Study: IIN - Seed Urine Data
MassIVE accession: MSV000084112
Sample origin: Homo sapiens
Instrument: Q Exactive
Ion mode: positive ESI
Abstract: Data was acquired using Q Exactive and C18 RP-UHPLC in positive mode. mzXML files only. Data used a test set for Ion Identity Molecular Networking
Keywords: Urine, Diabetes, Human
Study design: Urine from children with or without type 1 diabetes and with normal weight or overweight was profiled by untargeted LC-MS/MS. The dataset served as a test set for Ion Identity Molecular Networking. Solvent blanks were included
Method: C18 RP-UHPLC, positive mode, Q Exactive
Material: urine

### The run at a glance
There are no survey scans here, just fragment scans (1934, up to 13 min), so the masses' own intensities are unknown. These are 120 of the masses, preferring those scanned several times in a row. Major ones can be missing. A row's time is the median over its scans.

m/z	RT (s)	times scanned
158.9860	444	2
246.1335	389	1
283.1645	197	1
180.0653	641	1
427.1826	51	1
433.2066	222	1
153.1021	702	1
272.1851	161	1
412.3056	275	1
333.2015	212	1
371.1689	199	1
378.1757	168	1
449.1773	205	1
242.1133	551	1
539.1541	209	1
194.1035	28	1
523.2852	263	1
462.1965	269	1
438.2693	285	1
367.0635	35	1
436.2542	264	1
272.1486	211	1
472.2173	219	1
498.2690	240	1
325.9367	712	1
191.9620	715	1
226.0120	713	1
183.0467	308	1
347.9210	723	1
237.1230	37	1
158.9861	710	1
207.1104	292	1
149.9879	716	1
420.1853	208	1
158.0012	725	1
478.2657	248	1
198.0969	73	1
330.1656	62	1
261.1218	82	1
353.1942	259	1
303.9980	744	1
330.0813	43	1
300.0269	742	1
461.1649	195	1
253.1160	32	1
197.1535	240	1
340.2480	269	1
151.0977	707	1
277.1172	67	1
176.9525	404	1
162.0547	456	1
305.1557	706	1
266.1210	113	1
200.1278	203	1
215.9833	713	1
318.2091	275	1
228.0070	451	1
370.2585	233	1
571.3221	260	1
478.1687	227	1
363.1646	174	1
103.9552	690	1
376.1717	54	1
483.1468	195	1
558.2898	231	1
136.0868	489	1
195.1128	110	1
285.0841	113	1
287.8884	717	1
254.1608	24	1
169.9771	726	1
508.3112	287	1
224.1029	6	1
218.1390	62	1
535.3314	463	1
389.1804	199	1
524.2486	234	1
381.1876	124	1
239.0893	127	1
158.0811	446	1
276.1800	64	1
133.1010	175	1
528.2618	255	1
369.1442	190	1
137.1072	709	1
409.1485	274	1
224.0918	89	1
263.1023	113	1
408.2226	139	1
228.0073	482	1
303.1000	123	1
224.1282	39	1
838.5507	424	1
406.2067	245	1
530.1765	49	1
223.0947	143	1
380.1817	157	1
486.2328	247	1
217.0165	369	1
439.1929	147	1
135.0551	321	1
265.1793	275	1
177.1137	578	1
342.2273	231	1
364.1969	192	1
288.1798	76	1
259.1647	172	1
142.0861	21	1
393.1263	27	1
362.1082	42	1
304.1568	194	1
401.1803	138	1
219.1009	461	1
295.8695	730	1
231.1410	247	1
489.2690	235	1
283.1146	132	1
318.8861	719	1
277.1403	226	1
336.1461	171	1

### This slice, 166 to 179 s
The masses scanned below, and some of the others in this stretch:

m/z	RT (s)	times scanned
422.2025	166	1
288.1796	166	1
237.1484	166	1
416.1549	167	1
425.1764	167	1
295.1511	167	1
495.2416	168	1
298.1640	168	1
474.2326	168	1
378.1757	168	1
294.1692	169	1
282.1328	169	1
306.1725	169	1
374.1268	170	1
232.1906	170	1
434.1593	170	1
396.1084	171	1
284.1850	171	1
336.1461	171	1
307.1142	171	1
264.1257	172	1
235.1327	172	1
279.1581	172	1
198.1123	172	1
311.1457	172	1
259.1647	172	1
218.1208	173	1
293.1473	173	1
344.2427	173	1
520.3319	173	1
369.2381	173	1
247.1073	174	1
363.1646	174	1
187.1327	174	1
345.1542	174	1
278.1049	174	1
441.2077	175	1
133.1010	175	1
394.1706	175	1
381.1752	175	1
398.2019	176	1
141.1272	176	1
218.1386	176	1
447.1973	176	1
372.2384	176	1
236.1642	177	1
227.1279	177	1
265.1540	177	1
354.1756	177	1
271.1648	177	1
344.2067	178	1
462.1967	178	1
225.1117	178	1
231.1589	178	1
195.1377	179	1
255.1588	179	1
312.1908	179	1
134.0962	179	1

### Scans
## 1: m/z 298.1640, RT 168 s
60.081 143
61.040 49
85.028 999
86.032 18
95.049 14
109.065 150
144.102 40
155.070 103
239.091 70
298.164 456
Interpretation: Ion formula C15H24NO5+; adduct and structure open. Another ion of the same compound would help confirm this. (p = 0.91).
Assigned peaks:
  298.164: C15H24NO5+ (precursor)
  239.091: C12H15O5+
  155.070: C8H11O3+
  109.065: C7H9O+
  85.028: C4H5O2+
  60.081: C3H10N+

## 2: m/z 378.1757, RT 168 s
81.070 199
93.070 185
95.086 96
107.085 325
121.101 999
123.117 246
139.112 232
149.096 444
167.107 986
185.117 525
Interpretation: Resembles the [M+NH4]+ spectrum of [(2S,3R,4S,5S,6R)-3,4,5-trihydroxy-6-(hydroxymethyl)oxan-2-yl] (2E,6E)-8-hydroxy-2,6-dimethylocta-2,6-dienoate (CC(=CCO)CCC=C(C)C(=O)OC1OC(CO)C(O)C(O)C1O, m/z 364.1966); the precursor differs by +O -H2. (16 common, 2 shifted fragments) Ion C16H28NO9+, neutral C16H24O9. The link is tentative.
Assigned peaks:
  185.117: C10H17O3+
  167.107: C10H15O2+
  149.096: C10H13O+
  139.112: C9H15O+
  123.117: C9H15+
  121.101: C9H13+
  107.085: C8H11+
  95.086: C7H11+
  93.070: C7H9+
  81.070: C6H9+

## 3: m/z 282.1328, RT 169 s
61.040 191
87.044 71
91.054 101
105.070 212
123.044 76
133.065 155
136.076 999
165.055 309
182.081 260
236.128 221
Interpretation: C14H20NO5+; most likely C14H19NO5 as [M+H]+. No structure assigned. (p = 0.98). Likely class: Carboxylic acids and derivatives.
Assigned peaks:
  236.128: C13H18NO3+
  182.081: C9H12NO3+
  165.055: C9H9O3+
  136.076: C8H10NO+
  133.065: C9H9O+
  123.044: C7H7O2+
  105.070: C8H9+
  91.054: C7H7+
  87.044: C4H7O2+
Candidates for C14H19NO5 [M+H]+, with the chance of each:
  CC(C)C(O)C(=O)NC(Cc1ccc(O)cc1)C(=O)O (in silico) 0.11
  not listed 0.89

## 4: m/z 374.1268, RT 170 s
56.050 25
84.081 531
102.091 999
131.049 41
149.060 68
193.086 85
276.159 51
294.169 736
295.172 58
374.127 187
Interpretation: C16H24NO7S+; most likely C16H23NO7S as [M+H]+. No structure assigned. (p = 0.94).
Assigned peaks:
  374.127: C16H24NO7S+ (precursor)
  294.169: C16H24NO4+
  276.159: C16H22NO3+
  193.086: C11H13O3+
  149.060: C9H9O2+
  131.049: C9H7O+
  102.091: C5H12NO+
  84.081: C5H10N+
Candidates for C16H23NO7S [M+H]+, with the chance of each:
  O=C(CCCCc1ccc(O)c(OS(=O)(=O)O)c1)N1CCC(O)CC1 0.46
  O=C(CCCCc1ccc(O)c(OS(=O)(=O)O)c1)N1CCCC(O)C1 (in silico) 0.03
  not listed 0.51

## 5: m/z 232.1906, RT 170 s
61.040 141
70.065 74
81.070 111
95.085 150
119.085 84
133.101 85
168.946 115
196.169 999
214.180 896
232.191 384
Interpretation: C12H26NO3+; most likely C12H25NO3 as [M+H]+. No structure assigned. (p = 0.80).
Assigned peaks:
  232.191: C12H26NO3+ (precursor)
  214.180: C12H24NO2+
  196.169: C12H22NO+
  133.101: C10H13+
  119.085: C9H11+
  95.085: C7H11+
  81.070: C6H9+
  70.065: C4H8N+

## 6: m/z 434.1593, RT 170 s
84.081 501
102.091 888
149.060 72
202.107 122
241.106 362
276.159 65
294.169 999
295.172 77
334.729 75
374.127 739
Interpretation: Fragments with one fitting formula: 102.091 C5H12NO+, 84.081 C5H10N+. Commonly read as 84.081 (lysine or pipecolate immonium), though other structures fit. Candidate ion formulas, none certain: C17H28N3O8S+, score 0.25. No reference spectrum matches.

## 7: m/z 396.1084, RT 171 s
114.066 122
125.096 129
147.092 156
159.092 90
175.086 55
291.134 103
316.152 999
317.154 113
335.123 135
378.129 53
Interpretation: Comes out with scan 4, and the two masses fit one molecule, C16H23NO7S, as [M+H]+ there and [M+Na]+ here. So this ion is probably C16H23NNaO7S+.
Assigned peaks:
  316.152: C16H23NNaO4+
  125.096: C8H13O+

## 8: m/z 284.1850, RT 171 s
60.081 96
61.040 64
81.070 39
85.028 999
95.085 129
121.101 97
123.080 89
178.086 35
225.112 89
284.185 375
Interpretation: Lipid: CAR 8:2 (C15H25NO4, [M+H]+).
Assigned peaks:
  284.185: C15H26NO4+ (precursor)
  225.112: C12H17O4+
  123.080: C8H11O+
  121.101: C9H13+
  95.085: C7H11+
  85.028: C4H5O2+
  60.081: C3H10N+

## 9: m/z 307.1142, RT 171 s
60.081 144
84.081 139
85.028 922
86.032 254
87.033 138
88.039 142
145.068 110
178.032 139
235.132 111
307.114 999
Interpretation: Fragments with one fitting formula: 88.039 C3H6NO2+, 85.028 C4H5O2+, 84.081 C5H10N+, 60.081 C3H10N+. Commonly read as 85.028 (the acylcarnitine marker), 84.081 (lysine or pipecolate immonium), though other structures fit. Candidate ion formulas, none certain: C12H23N2O3S2+, score 0.23. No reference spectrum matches.

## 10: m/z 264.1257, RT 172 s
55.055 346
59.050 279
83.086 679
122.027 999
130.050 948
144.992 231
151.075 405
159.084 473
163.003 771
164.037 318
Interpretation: C11H22NO4S+; most likely C11H21NO4S as [M+H]+. No structure assigned. (p = 0.95). Likely class: Carboxylic acids and derivatives.
Assigned peaks:
  164.037: C5H10NO3S+
  159.084: C8H15OS+
  151.075: C9H11O2+
  130.050: C5H8NO3+
  122.027: C3H8NO2S+
  83.086: C6H11+
  59.050: C3H7O+
  55.055: C4H7+

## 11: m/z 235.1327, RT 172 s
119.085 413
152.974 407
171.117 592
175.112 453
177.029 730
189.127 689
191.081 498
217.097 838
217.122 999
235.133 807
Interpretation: Precursor loses H2O to 217.122, CH2O2 to 189.127, C2H4O2 to 175.112, CH2O2 + H2O to 171.117. Fragments with one fitting formula: 171.117 C13H15+, 119.085 C9H11+. No confident formula. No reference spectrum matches.

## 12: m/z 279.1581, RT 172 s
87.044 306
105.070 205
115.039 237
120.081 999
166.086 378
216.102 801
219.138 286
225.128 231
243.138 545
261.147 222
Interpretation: Precursor loses 2 H2O to 243.138, C2H4O2 to 219.138. Fragments with one fitting formula: 120.081 C8H10N+, 115.039 C5H7O3+, 105.070 C8H9+, 87.044 C4H7O2+. Commonly read as 120.081 (phenylalanine immonium), though other structures fit. Candidate ion formulas, none certain: C10H24N4O3P+, score 0.37. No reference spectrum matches.

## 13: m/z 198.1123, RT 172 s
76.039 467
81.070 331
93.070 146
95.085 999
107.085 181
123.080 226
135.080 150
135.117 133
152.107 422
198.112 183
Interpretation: Ion formula C10H16NO3+; adduct and structure open. (p = 1.00). Likely class: Carboxylic acids and derivatives.
Assigned peaks:
  198.112: C10H16NO3+ (precursor)
  152.107: C9H14NO+
  135.080: C9H11O+
  123.080: C8H11O+
  107.085: C8H11+
  95.085: C7H11+
  93.070: C7H9+
  81.070: C6H9+
  76.039: C2H6NO2+
Candidates for C10H15NO3 [M+H]+, with the chance of each:
  Octadienoylglycine, CCCC=CCCC(=O)N=CC(=O)O 0.29
  not listed 0.71

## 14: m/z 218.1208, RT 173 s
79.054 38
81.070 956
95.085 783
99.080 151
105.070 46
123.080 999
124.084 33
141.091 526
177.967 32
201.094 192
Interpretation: Ion formula probably C10H20NO2S+. (p = 0.68).
Assigned peaks:
  201.094: C10H17O2S+
  141.091: C8H13O2+
  123.080: C8H11O+
  105.070: C8H9+
  99.080: C6H11O+
  95.085: C7H11+
  81.070: C6H9+

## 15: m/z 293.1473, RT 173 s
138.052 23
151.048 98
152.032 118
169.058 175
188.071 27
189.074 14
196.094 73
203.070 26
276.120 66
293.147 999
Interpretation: C13H22N2NaO4+; most likely C13H22N2O4 as [M+Na]+. No structure assigned. (p = 0.96). Likely class: Carboxylic acids and derivatives.
Assigned peaks:
  293.147: C13H22N2NaO4+ (precursor)
  276.120: C13H19NNaO4+
  196.094: C8H15NNaO3+
  188.071: C11H10NO2+
  169.058: C5H10N2NaO3+
  152.032: C5H7NNaO3+
  151.048: C5H8N2NaO2+
  138.052: C5H9NNaO2+

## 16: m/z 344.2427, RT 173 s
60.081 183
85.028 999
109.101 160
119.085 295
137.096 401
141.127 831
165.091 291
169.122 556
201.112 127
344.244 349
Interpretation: Fragments are those of a acylcarnitine. Mass fits CAR 11:1;O, C18H33NO5, as [M+H]+. The places of the oxygens and of any double bond are not determined.
Assigned peaks:
  344.244: C18H34NO5+ (precursor)
  201.112: C10H17O4+
  169.122: C10H17O2+
  165.091: C10H13O2+
  141.127: C9H17O+
  137.096: C9H13O+
  119.085: C9H11+
  109.101: C8H13+
  85.028: C4H5O2+
  60.081: C3H10N+

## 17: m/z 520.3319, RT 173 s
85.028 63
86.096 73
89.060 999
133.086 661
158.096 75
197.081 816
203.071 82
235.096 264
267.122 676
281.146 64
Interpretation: [M+NH4]+ of C22H46O12; best candidate, uncertain: undecaethylene glycol, OCCOCCOCCOCCOCCOCCOCCOCCOCCOCCOCCO. (p = 0.59). Likely class: Organooxygen compounds.
Assigned peaks:
  267.122: C14H19O5+
  235.096: C13H15O4+
  203.071: C12H11O3+
  197.081: C10H13O4+
  158.096: C11H12N+
  133.086: C6H13O3+
  89.060: C4H9O2+
  85.028: C4H5O2+
Candidates for C22H46O12 [M+NH4]+, with the chance of each:
  undecaethylene glycol, OCCOCCOCCOCCOCCOCCOCCOCCOCCOCCOCCO 0.59
  not listed 0.41

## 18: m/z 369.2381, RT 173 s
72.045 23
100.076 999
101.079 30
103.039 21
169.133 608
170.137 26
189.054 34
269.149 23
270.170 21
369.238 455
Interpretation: Ion formula probably C19H33N2O5+. (p = 0.90).
Assigned peaks:
  369.238: C19H33N2O5+ (precursor)
  169.133: C9H17N2O+
  100.076: C5H10NO+

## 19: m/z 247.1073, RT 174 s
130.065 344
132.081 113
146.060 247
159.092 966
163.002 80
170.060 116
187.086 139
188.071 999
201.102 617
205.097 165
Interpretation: [M+H]+, C13H14N2O3, CC(O)=NC(Cc1c[nH]c2ccccc12)C(=O)O, N-Acetyltryptophan [level 2] Regioisomers cannot be ruled out by MS2. Belongs to Carboxylic acids and derivatives.
Assigned peaks:
  205.097: C11H13N2O2+
  201.102: C12H13N2O+
  188.071: C11H10NO2+ (piece *C(Cc1c[nH]c2ccccc12)C(=O)O)
  187.086: C11H11N2O+
  170.060: C11H8NO+
  159.092: C10H11N2+ tryptophan immonium
  146.060: C9H8NO+
  132.081: C9H10N+ (piece *Cc1c[nH]c2ccccc12)
  130.065: C9H8N+ indolylmethyl (quinolinium)

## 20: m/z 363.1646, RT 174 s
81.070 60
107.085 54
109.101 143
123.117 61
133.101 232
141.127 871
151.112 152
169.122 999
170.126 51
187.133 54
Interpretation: C16H27O9+; most likely C16H26O9 as [M+H]+. No structure assigned. (p = 0.86).
Assigned peaks:
  187.133: C10H19O3+
  169.122: C10H17O2+
  151.112: C10H15O+
  141.127: C9H17O+
  133.101: C10H13+
  123.117: C9H15+
  109.101: C8H13+
  107.085: C8H11+
  81.070: C6H9+

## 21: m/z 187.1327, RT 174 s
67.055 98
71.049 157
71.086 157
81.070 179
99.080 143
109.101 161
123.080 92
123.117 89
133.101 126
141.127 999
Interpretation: Ion formula C10H19O3+; adduct and structure open. (p = 1.00).
Assigned peaks:
  141.127: C9H17O+
  133.101: C10H13+
  123.117: C9H15+
  123.080: C8H11O+
  109.101: C8H13+
  99.080: C6H11O+
  81.070: C6H9+
  71.086: C5H11+
  71.049: C4H7O+
  67.055: C5H7+

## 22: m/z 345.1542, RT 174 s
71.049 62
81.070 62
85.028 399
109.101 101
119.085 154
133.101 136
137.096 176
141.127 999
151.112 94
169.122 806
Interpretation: Ion formula C16H25O8+; adduct and structure open. (p = 0.94).
Assigned peaks:
  169.122: C10H17O2+
  151.112: C10H15O+
  141.127: C9H17O+
  137.096: C9H13O+
  133.101: C10H13+
  119.085: C9H11+
  109.101: C8H13+
  85.028: C4H5O2+
  81.070: C6H9+
  71.049: C4H7O+

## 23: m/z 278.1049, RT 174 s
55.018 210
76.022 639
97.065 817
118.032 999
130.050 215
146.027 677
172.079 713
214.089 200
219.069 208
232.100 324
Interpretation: C11H20NO5S+; most likely C11H19NO5S as [M+H]+. No structure assigned. (p = 1.00). Likely class: Carboxylic acids and derivatives.
Assigned peaks:
  232.100: C10H18NO3S+
  219.069: C9H15O4S+
  214.089: C10H16NO2S+
  172.079: C8H14NOS+
  146.027: C5H8NO2S+
  130.050: C5H8NO3+
  118.032: C4H8NOS+
  97.065: C6H9O+
  76.022: C2H6NS+
  55.018: C3H3O+
Candidates for C11H19NO5S [M+H]+, with the chance of each:
  6-(2-acetamido-2-carboxyethyl)sulfanylhexanoic acid, CC(=O)NC(CSCCCCCC(=O)O)C(=O)O 0.12
  CCCC(CC(=O)O)SCC(NC(C)=O)C(=O)O (in silico) 0.12
  not listed 0.76

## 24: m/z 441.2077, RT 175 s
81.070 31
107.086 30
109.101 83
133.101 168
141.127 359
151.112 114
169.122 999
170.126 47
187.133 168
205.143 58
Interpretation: Fragments with one fitting formula: 169.122 C10H17O2+, 151.112 C10H15O+, 141.127 C9H17O+, 133.101 C10H13+, 109.101 C8H13+. No confident formula. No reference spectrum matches.

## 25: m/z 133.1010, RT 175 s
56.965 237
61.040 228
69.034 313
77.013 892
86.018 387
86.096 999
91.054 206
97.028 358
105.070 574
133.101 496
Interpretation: Precursor loses C2H4 to 105.070, C3H6 to 91.054. Fragments with one fitting formula: 105.070 C8H9+, 91.054 C7H7+. Commonly read as 91.054 (benzyl or tropylium), though other structures fit. No confident formula. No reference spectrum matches.

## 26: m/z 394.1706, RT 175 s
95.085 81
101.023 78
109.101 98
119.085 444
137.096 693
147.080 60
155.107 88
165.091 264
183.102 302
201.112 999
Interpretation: C16H28NO10+; most likely C16H24O10 as [M+NH4]+. No structure assigned. (p = 0.98).
Assigned peaks:
  201.112: C10H17O4+
  183.102: C10H15O3+
  165.091: C10H13O2+
  155.107: C9H15O2+
  147.080: C10H11O+
  137.096: C9H13O+
  119.085: C9H11+
  109.101: C8H13+
  101.023: C4H5O3+
  95.085: C7H11+

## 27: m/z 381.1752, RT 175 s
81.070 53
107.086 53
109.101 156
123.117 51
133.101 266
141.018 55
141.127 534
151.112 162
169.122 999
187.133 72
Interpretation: C16H29O10+; most likely C16H28O10 as [M+H]+. No structure assigned. (p = 0.98).
Assigned peaks:
  187.133: C10H19O3+
  169.122: C10H17O2+
  151.112: C10H15O+
  141.127: C9H17O+
  141.018: C6H5O4+
  133.101: C10H13+
  123.117: C9H15+
  109.101: C8H13+
  107.086: C8H11+
  81.070: C6H9+

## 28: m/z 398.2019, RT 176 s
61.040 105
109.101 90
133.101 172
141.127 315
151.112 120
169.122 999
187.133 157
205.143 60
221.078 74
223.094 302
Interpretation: Comes out with scan 27, and the two masses fit one molecule, C16H28O10, as [M+H]+ there and [M+NH4]+ here. That would make the ion C16H32NO10+.
Assigned peaks:
  205.143: C10H21O4+
  187.133: C10H19O3+
  169.122: C10H17O2+
  151.112: C10H15O+
  141.127: C9H17O+
  133.101: C10H13+
  109.101: C8H13+

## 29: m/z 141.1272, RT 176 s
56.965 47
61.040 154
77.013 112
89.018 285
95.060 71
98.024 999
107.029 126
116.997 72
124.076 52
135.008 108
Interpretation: C9H17O+; most likely C9H16O as [M+H]+. No structure assigned. Much of the strong signal is not assigned to this ion.

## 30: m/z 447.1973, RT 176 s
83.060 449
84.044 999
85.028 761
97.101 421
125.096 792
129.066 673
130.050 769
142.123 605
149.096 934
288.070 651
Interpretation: Ion formula probably C19H31N2O10+. (p = 0.77).
Assigned peaks:
  288.070: C11H14NO8+
  149.096: C10H13O+
  142.123: C8H16NO+
  130.050: C5H8NO3+
  129.066: C5H9N2O2+
  125.096: C8H13O+
  97.101: C7H13+
  85.028: C4H5O2+
  84.044: C4H6NO+
  83.060: C4H7N2+

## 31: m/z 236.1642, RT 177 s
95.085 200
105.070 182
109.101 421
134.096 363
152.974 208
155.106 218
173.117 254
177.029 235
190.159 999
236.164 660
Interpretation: C14H22NO2+; most likely C14H21NO2 as [M+H]+. No structure assigned. (p = 0.96). Likely class: Carboxylic acids and derivatives.
Assigned peaks:
  236.164: C14H22NO2+ (precursor)
  190.159: C13H20N+
  155.106: C9H15O2+
  134.096: C9H12N+
  109.101: C8H13+
  105.070: C8H9+
  95.085: C7H11+
Candidates for C14H21NO2 [M+H]+, with the chance of each:
  2-(pentylamino)-3-phenylpropanoic acid, CCCCCNC(Cc1ccccc1)C(=O)O 0.35
  2-(3-methylbutylamino)-3-phenylpropanoic acid, CC(C)CCNC(Cc1ccccc1)C(=O)O 0.17
  not listed 0.48

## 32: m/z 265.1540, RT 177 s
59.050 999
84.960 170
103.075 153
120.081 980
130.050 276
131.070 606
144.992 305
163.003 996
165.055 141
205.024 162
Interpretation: Tentatively Phenylalanylvaline, CC(C)C(NC(=O)C(N)Cc1ccccc1)C(=O)O or a related isomer (C14H20N2O3, [M+H]+). A better scan would help confirm this. (p = 0.53).
Assigned peaks:
  165.055: C9H9O3+
  131.070: C6H11O3+
  130.050: C5H8NO3+
  120.081: C8H10N+
  103.075: C5H11O2+
  59.050: C3H7O+
Candidates for C14H20N2O3 [M+H]+, with the chance of each:
  Phenylalanylvaline, CC(C)C(NC(=O)C(N)Cc1ccccc1)C(=O)O 0.17
  not listed 0.83

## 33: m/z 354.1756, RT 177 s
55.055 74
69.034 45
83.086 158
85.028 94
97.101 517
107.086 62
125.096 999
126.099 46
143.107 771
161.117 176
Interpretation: C14H28NO9+; most likely C14H24O9 as [M+NH4]+. No structure assigned. (p = 0.99).
Assigned peaks:
  161.117: C8H17O3+
  143.107: C8H15O2+
  125.096: C8H13O+
  107.086: C8H11+
  97.101: C7H13+
  85.028: C4H5O2+
  83.086: C6H11+
  69.034: C4H5O+
  55.055: C4H7+

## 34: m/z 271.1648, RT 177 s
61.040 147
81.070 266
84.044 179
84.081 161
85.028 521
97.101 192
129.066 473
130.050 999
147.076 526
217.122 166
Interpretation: Appears at about the same time as scan 15, and the two masses fit one molecule, C13H22N2O4, as [M+Na]+ there and [M+H]+ here. So this ion is probably C13H23N2O4+.
Assigned peaks:
  147.076: C5H11N2O3+
  130.050: C5H8NO3+
  129.066: C5H9N2O2+
  97.101: C7H13+
  85.028: C4H5O2+
  84.081: C5H10N+
  84.044: C4H6NO+
  81.070: C6H9+

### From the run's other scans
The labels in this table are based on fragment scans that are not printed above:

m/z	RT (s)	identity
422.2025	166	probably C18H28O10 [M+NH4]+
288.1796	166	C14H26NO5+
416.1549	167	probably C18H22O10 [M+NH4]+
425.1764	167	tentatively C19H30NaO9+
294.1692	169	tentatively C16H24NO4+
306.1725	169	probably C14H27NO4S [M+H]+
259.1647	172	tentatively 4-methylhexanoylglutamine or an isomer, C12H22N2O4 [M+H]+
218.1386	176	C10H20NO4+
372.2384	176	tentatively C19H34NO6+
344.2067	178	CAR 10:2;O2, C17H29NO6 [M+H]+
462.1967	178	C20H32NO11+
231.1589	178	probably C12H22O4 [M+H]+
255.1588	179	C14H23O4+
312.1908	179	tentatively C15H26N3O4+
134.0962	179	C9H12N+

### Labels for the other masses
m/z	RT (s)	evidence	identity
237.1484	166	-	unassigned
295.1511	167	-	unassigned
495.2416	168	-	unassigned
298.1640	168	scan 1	probably C15H24NO5+
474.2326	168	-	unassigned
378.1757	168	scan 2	probably C16H24O9 [M+NH4]+
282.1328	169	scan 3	probably C14H19NO5 [M+H]+
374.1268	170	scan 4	probably C16H23NO7S [M+H]+
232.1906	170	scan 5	probably C12H25NO3 [M+H]+
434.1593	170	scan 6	unassigned
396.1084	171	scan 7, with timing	probably [M+Na]+ of the molecule that gives 374.1268 (C16H23NO7S)
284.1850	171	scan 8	CAR 8:2, C15H25NO4 [M+H]+
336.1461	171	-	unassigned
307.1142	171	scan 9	unassigned
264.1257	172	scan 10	probably C11H21NO4S [M+H]+
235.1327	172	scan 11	unassigned
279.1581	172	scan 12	unassigned
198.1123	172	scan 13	C10H16NO3+
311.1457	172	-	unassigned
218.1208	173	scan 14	tentatively C10H20NO2S+
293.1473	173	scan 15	probably C13H22N2O4 [M+Na]+
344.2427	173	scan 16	CAR 11:1;O, C18H33NO5 [M+H]+
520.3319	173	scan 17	tentatively undecaethylene glycol, C22H46O12 [M+NH4]+, usually a lab contaminant
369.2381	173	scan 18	tentatively C19H33N2O5+
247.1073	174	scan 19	putatively N-Acetyltryptophan, C13H14N2O3 [M+H]+
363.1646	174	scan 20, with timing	probably [M+H-H2O]+ of the molecule that gives 381.1752 (C16H28O10)
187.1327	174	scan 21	C10H19O3+
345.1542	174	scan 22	C16H25O8+
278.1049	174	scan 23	probably C11H19NO5S [M+H]+
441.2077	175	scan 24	unassigned
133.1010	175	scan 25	unassigned
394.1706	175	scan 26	probably C16H24O10 [M+NH4]+
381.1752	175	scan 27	probably C16H28O10 [M+H]+
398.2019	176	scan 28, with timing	probably [M+NH4]+ of the molecule that gives 381.1752 (C16H28O10)
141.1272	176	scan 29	probably C9H16O [M+H]+ (the spectrum may be mixed)
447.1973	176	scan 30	tentatively C19H31N2O10+
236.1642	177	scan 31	probably C14H21NO2 [M+H]+
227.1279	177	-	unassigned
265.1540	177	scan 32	tentatively Phenylalanylvaline or an isomer, C14H20N2O3 [M+H]+
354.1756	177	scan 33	probably C14H24O9 [M+NH4]+
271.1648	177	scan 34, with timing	probably [M+H]+ of the molecule that gives 293.1473 (C13H22N2O4)
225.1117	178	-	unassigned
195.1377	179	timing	probably [M+H-2H2O]+ of the molecule that gives 231.1589 (C12H22O4)

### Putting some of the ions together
- At 170 s, 2 masses probably come from one molecule, C16H23NO7S: 374.1268 [M+H]+ and 396.1084 [M+Na]+.
- At 173 s, 2 masses probably come from one molecule, C13H22N2O4: 293.1473 [M+Na]+ and 271.1648 [M+H]+.
- At 175 s, 3 masses probably come from one molecule, C16H28O10: 381.1752 [M+H]+, 398.2019 [M+NH4]+ and 363.1646 [M+H-H2O]+.
- At 178 s, 2 masses probably come from one molecule, C12H22O4: 231.1589 [M+H]+ and 195.1377 [M+H-2H2O]+.